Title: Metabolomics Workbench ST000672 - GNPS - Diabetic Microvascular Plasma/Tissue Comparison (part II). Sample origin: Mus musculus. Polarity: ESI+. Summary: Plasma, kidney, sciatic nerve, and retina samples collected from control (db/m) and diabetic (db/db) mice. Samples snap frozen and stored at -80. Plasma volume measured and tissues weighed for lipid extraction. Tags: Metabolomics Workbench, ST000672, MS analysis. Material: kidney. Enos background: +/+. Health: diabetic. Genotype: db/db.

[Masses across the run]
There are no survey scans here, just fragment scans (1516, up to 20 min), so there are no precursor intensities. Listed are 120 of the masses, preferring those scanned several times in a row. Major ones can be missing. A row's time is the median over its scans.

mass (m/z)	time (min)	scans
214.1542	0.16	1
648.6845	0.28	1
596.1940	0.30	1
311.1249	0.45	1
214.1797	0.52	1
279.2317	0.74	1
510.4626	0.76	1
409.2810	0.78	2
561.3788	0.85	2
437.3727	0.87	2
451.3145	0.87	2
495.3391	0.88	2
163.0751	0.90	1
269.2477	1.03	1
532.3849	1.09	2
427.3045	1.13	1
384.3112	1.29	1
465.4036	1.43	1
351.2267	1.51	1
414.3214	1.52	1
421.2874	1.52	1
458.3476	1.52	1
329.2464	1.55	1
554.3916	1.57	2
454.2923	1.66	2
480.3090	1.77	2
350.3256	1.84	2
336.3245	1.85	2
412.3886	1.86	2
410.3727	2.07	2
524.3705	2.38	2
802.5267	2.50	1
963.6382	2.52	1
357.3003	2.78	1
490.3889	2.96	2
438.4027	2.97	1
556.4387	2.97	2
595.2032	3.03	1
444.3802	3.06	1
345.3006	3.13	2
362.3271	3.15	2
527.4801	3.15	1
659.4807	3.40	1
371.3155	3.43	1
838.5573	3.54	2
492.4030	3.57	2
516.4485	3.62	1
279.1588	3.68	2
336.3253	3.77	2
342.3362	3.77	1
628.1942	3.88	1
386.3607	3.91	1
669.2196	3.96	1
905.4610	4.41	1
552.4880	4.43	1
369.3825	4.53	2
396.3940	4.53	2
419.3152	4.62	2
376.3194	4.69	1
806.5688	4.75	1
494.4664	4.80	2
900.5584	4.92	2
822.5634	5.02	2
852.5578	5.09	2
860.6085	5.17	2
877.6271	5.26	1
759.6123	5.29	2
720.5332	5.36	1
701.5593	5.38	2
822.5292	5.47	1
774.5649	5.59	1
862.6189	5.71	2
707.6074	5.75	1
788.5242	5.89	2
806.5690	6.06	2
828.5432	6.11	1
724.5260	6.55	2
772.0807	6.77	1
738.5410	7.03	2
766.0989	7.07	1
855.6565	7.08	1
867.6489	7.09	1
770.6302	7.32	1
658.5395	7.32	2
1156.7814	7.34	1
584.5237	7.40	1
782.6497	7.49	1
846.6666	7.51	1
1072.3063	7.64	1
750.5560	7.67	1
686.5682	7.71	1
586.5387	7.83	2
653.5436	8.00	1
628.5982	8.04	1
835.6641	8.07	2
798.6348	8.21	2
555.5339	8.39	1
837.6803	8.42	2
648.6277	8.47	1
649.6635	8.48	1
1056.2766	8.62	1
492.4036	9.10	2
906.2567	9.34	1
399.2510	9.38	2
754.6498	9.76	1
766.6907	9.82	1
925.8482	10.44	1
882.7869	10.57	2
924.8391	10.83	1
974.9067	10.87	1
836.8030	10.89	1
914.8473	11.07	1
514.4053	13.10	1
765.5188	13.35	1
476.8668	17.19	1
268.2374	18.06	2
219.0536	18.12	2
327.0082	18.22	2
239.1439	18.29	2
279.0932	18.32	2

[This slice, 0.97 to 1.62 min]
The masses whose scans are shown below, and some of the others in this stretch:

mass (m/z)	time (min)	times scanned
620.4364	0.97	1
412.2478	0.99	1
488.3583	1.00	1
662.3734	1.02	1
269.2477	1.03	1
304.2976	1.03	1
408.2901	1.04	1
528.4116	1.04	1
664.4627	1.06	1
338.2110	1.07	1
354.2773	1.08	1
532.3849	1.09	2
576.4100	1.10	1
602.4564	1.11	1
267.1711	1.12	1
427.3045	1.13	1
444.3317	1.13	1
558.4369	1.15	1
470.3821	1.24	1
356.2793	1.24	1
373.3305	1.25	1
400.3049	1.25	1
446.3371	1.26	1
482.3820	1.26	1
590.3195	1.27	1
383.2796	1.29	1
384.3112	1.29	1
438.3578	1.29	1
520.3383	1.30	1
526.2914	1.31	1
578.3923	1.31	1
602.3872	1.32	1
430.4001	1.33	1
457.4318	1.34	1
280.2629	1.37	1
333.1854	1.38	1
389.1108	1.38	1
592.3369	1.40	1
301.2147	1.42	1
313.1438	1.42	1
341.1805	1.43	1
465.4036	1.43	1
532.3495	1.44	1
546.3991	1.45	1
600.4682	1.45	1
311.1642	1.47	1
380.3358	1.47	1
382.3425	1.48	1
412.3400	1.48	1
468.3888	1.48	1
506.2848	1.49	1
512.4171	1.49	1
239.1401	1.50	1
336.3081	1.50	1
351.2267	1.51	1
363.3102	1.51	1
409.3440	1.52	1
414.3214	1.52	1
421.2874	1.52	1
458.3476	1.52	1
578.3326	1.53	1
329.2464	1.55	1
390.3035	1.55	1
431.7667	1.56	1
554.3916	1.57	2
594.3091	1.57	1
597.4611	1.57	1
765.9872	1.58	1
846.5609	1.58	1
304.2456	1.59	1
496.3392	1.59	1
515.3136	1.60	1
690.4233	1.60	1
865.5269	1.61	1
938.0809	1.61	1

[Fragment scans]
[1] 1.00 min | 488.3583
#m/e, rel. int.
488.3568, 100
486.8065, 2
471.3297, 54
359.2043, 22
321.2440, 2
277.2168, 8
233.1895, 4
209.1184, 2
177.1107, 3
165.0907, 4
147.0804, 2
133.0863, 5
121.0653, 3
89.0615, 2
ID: Composition C26H50NO7+; not identified further. This scan alone may not settle the call.

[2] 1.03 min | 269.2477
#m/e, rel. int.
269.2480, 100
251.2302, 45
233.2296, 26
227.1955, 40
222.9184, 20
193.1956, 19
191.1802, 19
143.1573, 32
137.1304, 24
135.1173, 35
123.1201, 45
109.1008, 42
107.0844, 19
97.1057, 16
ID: Ion formula probably C17H33O2+.

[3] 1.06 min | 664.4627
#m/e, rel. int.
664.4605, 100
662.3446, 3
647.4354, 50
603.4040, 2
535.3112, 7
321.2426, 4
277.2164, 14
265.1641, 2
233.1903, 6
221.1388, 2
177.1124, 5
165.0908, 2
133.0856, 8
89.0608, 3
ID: Ion C34H66NO11+, likely [M+NH4]+ of C34H62O11; structure open. (p = 0.94).
Chance of each structure for C34H62O11 [M+NH4]+: Oxtoxynol-10, CC(C)(C)CC(C)(C)c1ccc(OCCOCCOCCOCCOCCOCCOCCOCCOCCOCCO)cc1: 0.48; none of these: 0.52
Fragment ions: 89.0608 = C4H9O2+; 133.0856 = C6H13O3+; 165.0908 = C10H13O2+; 177.1124 = C8H17O4+; 233.1903 = C16H25O+; 277.2164 = C18H29O2+; 321.2426 = C20H33O3+; 535.3112 = C26H47O11+; 647.4354 = C34H63O11+ (NH3 lost); 664.4605 = C34H66NO11+ precursor

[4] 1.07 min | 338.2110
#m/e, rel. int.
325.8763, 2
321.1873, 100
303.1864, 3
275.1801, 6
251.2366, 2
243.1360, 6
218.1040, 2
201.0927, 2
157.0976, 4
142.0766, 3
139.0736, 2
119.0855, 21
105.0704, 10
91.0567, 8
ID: Composition C22H28NO2+; not identified further. (p = 1.00).
Fragment ions: 105.0704 = C8H9+; 119.0855 = C9H11+; 275.1801 = C21H23+ (CH5NO2 lost); 321.1873 = C22H25O2+ (NH3 lost)

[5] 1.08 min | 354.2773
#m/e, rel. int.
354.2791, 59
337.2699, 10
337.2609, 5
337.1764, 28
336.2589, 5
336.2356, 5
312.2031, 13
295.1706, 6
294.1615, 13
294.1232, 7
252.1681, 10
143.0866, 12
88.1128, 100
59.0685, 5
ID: Small ions: 143.0866 C11H11+, 88.1128 C5H14N+. Tentative formulas, best first: C24H36NO+ 0.10.

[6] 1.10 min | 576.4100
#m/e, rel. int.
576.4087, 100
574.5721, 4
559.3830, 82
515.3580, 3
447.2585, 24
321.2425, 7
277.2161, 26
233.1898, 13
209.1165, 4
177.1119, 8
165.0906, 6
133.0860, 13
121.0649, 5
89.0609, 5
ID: [M+NH4]+ of C30H54O9, probably Anapoe-X-114, CC(C)(C)CC(C)(C)c1ccc(OCCOCCOCCOCCOCCOCCOCCOCCO)cc1. (p = 0.73). Likely class: Benzene and substituted derivatives.
Chance of each structure for C30H54O9 [M+NH4]+: Anapoe-X-114, CC(C)(C)CC(C)(C)c1ccc(OCCOCCOCCOCCOCCOCCOCCOCCO)cc1: 0.73; CCCCCCCCc1ccc(OCCOCCOCCOCCOCCOCCOCCOCCO)cc1: 0.04; none of these: 0.23
Fragment ions: 89.0609 = C4H9O2+; 121.0649 = C8H9O+; 133.0860 = C6H13O3+; 165.0906 = C10H13O2+; 177.1119 = C8H17O4+; 209.1165 = C12H17O3+; 233.1898 = C16H25O+; 277.2161 = C18H29O2+; 447.2585 = C22H39O9+; 559.3830 = C30H55O9+ (NH3 lost); 576.4087 = C30H58NO9+ precursor

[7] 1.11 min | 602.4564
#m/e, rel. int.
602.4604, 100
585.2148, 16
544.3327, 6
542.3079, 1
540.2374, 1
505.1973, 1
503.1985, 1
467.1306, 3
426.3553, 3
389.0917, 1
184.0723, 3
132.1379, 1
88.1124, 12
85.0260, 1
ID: Small ions: 132.1379 C7H18NO+, 88.1124 C5H14N+.

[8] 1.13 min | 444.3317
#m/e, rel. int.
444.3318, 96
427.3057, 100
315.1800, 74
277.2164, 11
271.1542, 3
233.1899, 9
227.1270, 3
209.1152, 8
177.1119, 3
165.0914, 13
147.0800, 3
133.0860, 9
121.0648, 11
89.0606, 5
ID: [M+NH4]+ of C24H42O6, probably CC(C)(C)CC(C)(C)c1ccc(OCCOCCOCCOCCOCCO)cc1. (p = 0.74). Likely class: Benzene and substituted derivatives.
Chance of each structure for C24H42O6 [M+NH4]+: CC(C)(C)CC(C)(C)c1ccc(OCCOCCOCCOCCOCCO)cc1: 0.74; CCCCCC(C)(C)c1ccc(OCCOCCOCCOCCOCCO)cc1: 0.05; none of these: 0.21
Fragment ions: 121.0648 = C8H9O+; 165.0914 = C10H13O2+; 233.1899 = C16H25O+; 315.1800 = C16H27O6+; 427.3057 = C24H43O6+ (NH3 lost); 444.3318 = C24H46NO6+ precursor

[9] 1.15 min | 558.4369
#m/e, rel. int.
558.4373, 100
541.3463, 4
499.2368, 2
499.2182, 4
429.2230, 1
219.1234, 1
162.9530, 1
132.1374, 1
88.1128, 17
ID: Small ions: 88.1128 C5H14N+. Tentative formulas, best first: C31H60NO7+ 0.10.

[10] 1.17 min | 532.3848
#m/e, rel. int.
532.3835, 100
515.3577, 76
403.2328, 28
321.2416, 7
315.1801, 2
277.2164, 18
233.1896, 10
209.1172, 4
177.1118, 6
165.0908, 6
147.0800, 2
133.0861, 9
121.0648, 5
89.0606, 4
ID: [M+NH4]+ of C28H50O8, probably CC(C)(C)CC(C)(C)c1ccc(OCCOCCOCCOCCOCCOCCOCCO)cc1. (p = 0.73). Likely class: Benzene and substituted derivatives.
Chance of each structure for C28H50O8 [M+NH4]+: CC(C)(C)CC(C)(C)c1ccc(OCCOCCOCCOCCOCCOCCOCCO)cc1: 0.73; CCCCCC(C)(C)c1ccc(OCCOCCOCCOCCOCCOCCOCCO)cc1: 0.03; none of these: 0.24
Fragment ions: 121.0648 = C8H9O+; 165.0908 = C10H13O2+; 209.1172 = C12H17O3+; 233.1896 = C16H25O+; 277.2164 = C18H29O2+; 403.2328 = C20H35O8+; 515.3577 = C28H51O8+ (NH3 lost); 532.3835 = C28H54NO8+ precursor

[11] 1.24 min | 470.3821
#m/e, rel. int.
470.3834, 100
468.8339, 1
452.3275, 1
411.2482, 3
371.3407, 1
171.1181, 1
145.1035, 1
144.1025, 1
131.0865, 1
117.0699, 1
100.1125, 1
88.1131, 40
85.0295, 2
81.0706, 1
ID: Tentative formulas, best first: C27H52NO5+ 0.68. Under C27H52NO5+: fragment formulas: 88.1131 C5H14N+, 85.0295 C4H5O2+.

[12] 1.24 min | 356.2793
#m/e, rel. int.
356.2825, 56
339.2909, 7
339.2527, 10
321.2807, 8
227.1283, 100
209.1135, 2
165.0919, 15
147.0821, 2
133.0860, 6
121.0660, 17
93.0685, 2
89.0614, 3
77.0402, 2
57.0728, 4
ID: Tentatively CC(C)(C)CC(C)(C)c1ccc(OCCOCCOCCO)cc1 (C20H34O4, [M+NH4]+). (p = 0.62).
Chance of each structure for C20H34O4 [M+NH4]+: CC(C)(C)CC(C)(C)c1ccc(OCCOCCOCCO)cc1: 0.62; CCCCCC(C)(C)c1ccc(OCCOCCOCCO)cc1: 0.06; none of these: 0.32
Fragment ions: 121.0660 = C8H9O+; 165.0919 = C10H13O2+; 227.1283 = C12H19O4+; 339.2527 = C20H35O4+ (NH3 lost); 356.2825 = C20H38NO4+ precursor

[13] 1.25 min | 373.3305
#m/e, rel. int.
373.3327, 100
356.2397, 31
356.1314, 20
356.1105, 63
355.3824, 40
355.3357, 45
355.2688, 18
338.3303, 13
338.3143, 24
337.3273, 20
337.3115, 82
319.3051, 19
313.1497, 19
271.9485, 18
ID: Ion formula probably C22H45O4+.

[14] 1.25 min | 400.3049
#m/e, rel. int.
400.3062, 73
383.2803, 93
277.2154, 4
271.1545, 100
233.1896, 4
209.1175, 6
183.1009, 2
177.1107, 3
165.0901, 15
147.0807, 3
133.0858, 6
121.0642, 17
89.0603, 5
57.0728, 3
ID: Tentatively Triton X-45(n=4), CC(C)(C)CC(C)(C)c1ccc(OCCOCCOCCOCCO)cc1 (C22H38O5, [M+NH4]+). (p = 0.69). Likely class: Benzene and substituted derivatives.
Chance of each structure for C22H38O5 [M+NH4]+: Triton X-45(n=4), CC(C)(C)CC(C)(C)c1ccc(OCCOCCOCCOCCO)cc1: 0.69; CCCCCC(C)(C)c1ccc(OCCOCCOCCOCCO)cc1: 0.03; none of these: 0.28
Fragment ions: 121.0642 = C8H9O+; 209.1175 = C12H17O3+; 271.1545 = C14H23O5+; 383.2803 = C22H39O5+ (NH3 lost); 400.3062 = C22H42NO5+ precursor

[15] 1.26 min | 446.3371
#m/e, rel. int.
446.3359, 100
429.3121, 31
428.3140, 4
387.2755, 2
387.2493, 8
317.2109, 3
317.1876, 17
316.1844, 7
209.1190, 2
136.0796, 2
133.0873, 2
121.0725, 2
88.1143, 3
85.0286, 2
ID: Mass differences fit NH3 to 429.3121. Tentative formulas, best first: C26H44N3O3+ 0.93. The first would be C26H43N3O3 as [M+H]+. Under C26H44N3O3+: fragment formulas: 429.3121 C26H41N2O3+, 317.2109 C20H29O3+, 317.1876 C18H25N2O3+, 209.1190 C12H17O3+, 85.0286 C4H5O2+.

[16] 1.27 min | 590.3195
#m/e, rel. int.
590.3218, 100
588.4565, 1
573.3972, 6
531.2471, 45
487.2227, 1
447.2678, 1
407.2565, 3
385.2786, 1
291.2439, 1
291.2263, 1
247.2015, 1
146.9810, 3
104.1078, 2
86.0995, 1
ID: Likely the lipid LPC 22:6 (C30H50NO7P, [M+Na]+). (p = 0.74).
Fragment ions: 104.1078 = C5H14NO+; 531.2471 = C27H41NaO7P+ (C3H9N lost); 590.3218 = C30H50NNaO7P+ precursor

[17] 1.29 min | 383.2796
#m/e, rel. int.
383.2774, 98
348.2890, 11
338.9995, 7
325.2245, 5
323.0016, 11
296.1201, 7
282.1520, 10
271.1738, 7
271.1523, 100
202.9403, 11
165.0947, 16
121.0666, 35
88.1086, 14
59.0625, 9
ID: Comes out with scan 14, and together they fit one molecule, C22H38O5, as [M+NH4]+ there and [M+H]+ here. That would make the ion C22H39O5+.

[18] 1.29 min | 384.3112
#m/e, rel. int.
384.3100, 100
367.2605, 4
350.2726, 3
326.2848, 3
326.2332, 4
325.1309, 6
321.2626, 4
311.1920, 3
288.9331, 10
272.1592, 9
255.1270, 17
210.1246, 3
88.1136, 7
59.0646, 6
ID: No confident match or formula.

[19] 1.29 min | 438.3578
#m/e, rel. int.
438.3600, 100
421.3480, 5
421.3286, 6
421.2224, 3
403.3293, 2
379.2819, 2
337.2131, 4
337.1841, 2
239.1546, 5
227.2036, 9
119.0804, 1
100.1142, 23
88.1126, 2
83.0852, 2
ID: Small ions: 88.1126 C5H14N+, 83.0852 C6H11+.

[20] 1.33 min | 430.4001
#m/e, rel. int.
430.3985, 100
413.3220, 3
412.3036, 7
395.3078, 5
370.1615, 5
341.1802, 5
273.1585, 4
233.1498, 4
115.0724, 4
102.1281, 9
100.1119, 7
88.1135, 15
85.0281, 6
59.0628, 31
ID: Small ions: 102.1281 C6H16N+, 100.1119 C6H14N+, 85.0281 C4H5O2+.

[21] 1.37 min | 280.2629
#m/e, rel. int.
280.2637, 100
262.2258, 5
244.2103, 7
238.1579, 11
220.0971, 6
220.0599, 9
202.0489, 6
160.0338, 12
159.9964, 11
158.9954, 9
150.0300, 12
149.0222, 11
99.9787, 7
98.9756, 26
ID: Ion formula probably C18H34NO+.

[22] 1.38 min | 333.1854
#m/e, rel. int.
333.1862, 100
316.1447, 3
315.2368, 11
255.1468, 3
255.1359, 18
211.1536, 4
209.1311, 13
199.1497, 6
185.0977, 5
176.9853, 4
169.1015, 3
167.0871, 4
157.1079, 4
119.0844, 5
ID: Small ions: 169.1015 C13H13+.

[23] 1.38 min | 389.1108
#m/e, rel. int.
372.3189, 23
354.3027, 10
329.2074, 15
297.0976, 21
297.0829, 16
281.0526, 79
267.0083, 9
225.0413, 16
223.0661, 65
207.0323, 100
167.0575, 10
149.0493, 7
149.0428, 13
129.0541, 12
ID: Likely siloxane background ion. (p = 0.95)

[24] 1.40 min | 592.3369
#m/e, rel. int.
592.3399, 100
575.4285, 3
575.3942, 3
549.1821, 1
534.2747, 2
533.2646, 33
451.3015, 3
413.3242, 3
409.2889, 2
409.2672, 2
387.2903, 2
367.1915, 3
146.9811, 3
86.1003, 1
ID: Tentatively the lipid LPC 22:5 (C30H52NO7P, [M+Na]+). (p = 0.61).
Fragment ions: 533.2646 = C27H43NaO7P+ (C3H9N lost); 592.3399 = C30H52NNaO7P+ precursor

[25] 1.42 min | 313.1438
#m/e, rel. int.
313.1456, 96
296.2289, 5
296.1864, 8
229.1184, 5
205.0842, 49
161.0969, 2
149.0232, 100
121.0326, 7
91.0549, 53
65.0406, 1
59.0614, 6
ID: Small ions: 91.0549 C7H7+, 59.0614 C2H7N2+.

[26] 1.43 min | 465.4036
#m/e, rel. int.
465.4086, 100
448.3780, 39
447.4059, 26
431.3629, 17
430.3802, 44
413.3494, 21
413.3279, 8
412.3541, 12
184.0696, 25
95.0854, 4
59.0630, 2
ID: Mass differences fit NH3 to 448.3780. Small ions: 95.0854 C7H11+.

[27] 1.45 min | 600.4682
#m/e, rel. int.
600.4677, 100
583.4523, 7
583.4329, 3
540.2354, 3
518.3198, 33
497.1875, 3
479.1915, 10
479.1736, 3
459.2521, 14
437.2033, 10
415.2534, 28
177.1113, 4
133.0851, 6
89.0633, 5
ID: Composition C30H66NO10+; not identified further. This scan alone may not settle the call.

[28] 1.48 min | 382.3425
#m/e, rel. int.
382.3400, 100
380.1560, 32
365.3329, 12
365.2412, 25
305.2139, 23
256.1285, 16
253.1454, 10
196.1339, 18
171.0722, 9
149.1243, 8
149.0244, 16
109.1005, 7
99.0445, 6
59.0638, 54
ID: Small ions: 99.0445 C5H7O2+.

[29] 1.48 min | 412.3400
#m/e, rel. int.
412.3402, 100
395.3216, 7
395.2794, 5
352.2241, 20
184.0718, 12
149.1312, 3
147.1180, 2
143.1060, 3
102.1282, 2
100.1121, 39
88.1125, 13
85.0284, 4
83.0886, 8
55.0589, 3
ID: Small ions: 102.1282 C6H16N+, 100.1121 C6H14N+, 88.1125 C5H14N+, 85.0284 C4H5O2+.

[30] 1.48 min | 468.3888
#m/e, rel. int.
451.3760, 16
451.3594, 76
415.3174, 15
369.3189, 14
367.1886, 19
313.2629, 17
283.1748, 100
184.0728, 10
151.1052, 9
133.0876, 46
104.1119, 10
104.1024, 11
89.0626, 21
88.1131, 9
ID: Ion formula probably C24H54NO7+. The call may need more than this one scan.

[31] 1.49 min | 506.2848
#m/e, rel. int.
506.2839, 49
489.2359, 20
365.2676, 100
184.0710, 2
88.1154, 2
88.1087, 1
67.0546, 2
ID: Ion formula probably C24H45NO8P+. This scan alone may not settle the call. (p = 0.67).
Fragment ions: 365.2676 = C22H37O4+; 506.2839 = C24H45NO8P+ precursor

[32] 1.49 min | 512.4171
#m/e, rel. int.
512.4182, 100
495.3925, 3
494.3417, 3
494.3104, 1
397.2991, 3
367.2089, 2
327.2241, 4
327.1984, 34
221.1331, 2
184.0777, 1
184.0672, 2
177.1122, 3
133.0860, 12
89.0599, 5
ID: Ion formula probably C26H58NO8+. The call may need more than this one scan.

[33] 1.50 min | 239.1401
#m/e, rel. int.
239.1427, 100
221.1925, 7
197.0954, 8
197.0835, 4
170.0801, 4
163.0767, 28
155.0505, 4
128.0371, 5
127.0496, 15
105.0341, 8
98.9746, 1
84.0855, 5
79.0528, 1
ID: Tentative formulas, best first: C12H19N2O3+ 0.10.

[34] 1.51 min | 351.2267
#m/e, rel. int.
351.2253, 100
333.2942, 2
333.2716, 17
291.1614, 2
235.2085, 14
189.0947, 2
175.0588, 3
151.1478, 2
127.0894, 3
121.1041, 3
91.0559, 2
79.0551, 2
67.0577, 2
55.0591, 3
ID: Small ions: 151.1478 C11H19+, 79.0551 C6H7+.

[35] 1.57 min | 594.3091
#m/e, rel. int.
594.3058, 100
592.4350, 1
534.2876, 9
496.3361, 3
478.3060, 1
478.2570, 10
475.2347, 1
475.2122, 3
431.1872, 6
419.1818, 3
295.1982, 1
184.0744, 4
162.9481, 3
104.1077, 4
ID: Mass differences fit H3PO4 to 496.3361. Small ions: 104.1077 C5H14NO+.

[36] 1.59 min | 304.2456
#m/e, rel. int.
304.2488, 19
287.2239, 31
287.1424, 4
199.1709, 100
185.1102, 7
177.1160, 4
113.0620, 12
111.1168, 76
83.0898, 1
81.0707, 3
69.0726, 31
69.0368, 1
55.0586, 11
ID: [M+NH4]+ of C16H30O4, probably 2,2,4-Trimethyl-1,3-pentadienol diisobutyrate, CC(C)C(=O)OCC(C)(C)C(OC(=O)C(C)C)C(C)C. (p = 0.89). Likely class: Carboxylic acids and derivatives.
Chance of each structure for C16H30O4 [M+NH4]+: 2,2,4-Trimethyl-1,3-pentadienol diisobutyrate, CC(C)C(=O)OCC(C)(C)C(OC(=O)C(C)C)C(C)C: 0.89; none of these: 0.11
Fragment ions: 111.1168 = C8H15+; 199.1709 = C12H23O2+; 287.2239 = C16H31O4+ (NH3 lost); 304.2488 = C16H34NO4+ precursor

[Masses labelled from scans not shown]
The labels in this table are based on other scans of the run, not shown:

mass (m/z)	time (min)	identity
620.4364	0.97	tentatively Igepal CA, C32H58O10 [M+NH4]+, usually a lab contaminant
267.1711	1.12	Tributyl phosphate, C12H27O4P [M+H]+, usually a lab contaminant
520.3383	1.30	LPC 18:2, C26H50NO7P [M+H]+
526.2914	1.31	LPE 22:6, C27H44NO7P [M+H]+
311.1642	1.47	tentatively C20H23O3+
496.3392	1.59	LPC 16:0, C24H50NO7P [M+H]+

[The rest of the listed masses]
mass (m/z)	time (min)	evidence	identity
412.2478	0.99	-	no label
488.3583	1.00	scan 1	probably C26H50NO7+, in a PEG-type series, so probably a contaminant
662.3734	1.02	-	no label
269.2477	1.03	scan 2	tentatively C17H33O2+
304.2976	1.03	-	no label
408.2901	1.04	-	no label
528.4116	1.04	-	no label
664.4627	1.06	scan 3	probably C34H62O11 [M+NH4]+, in a PEG-type series, so probably a contaminant
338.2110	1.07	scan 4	C22H28NO2+
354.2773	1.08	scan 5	no label
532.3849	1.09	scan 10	likely CC(C)(C)CC(C)(C)c1ccc(OCCOCCOCCOCCOCCOCCOCCO)cc1, C28H50O8 [M+NH4]+, usually a lab contaminant
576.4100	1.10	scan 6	likely Anapoe-X-114, C30H54O9 [M+NH4]+, usually a lab contaminant
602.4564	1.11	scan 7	no label
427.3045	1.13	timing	probably [M+H]+ of the molecule that gives 444.3317 (likely CC(C)(C)CC(C)(C)c1ccc(OCCOCCOCCOCCOCCO)cc1), usually a lab contaminant
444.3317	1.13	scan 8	likely CC(C)(C)CC(C)(C)c1ccc(OCCOCCOCCOCCOCCO)cc1, C24H42O6 [M+NH4]+, usually a lab contaminant
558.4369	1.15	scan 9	no label
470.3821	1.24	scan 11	no label
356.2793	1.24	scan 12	tentatively CC(C)(C)CC(C)(C)c1ccc(OCCOCCOCCO)cc1, C20H34O4 [M+NH4]+, usually a lab contaminant
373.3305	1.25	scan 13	tentatively C22H45O4+
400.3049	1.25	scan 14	tentatively Triton X-45(n=4), C22H38O5 [M+NH4]+, usually a lab contaminant
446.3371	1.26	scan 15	no label
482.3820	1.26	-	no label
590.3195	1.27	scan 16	likely LPC 22:6, C30H50NO7P [M+Na]+
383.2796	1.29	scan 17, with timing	probably [M+H]+ of the molecule that gives 400.3049 (tentatively Triton X-45(n=4)), usually a lab contaminant
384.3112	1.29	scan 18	no label
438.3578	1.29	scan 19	no label
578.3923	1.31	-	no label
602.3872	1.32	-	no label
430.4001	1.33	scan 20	no label
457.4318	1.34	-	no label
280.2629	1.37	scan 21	tentatively C18H34NO+
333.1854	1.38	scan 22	no label
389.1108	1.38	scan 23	probably a siloxane background ion
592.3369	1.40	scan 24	tentatively LPC 22:5, C30H52NO7P [M+Na]+
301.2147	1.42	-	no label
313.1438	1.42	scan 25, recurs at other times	no label (perhaps background, or a peak's tail)
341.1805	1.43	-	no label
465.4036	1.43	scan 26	no label
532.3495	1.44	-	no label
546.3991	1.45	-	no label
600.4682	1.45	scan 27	probably C30H66NO10+
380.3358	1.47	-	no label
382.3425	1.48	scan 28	no label
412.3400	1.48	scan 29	no label
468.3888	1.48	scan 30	tentatively C24H54NO7+
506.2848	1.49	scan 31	tentatively C24H45NO8P+
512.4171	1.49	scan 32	tentatively C26H58NO8+
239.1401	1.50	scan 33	no label
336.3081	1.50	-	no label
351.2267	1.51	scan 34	no label
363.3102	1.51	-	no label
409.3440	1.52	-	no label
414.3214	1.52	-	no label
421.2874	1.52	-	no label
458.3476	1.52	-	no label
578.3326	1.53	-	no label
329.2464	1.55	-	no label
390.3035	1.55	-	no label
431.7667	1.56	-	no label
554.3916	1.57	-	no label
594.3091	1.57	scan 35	no label
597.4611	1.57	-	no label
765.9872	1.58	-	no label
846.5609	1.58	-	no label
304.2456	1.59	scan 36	likely 2,2,4-Trimethyl-1,3-pentadienol diisobutyrate, C16H30O4 [M+NH4]+, usually a lab contaminant
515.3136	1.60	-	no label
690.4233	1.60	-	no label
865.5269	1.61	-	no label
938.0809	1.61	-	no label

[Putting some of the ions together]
- At 1.13 min, 2 masses probably come from one molecule, likely CC(C)(C)CC(C)(C)c1ccc(OCCOCCOCCOCCOCCO)cc1 (C24H42O6), usually a lab contaminant: 444.3317 [M+NH4]+ and 427.3045 [M+H]+.
- At 1.25 min, 2 masses probably come from one molecule, tentatively Triton X-45(n=4) (C22H38O5), usually a lab contaminant: 400.3049 [M+NH4]+ and 383.2796 [M+H]+.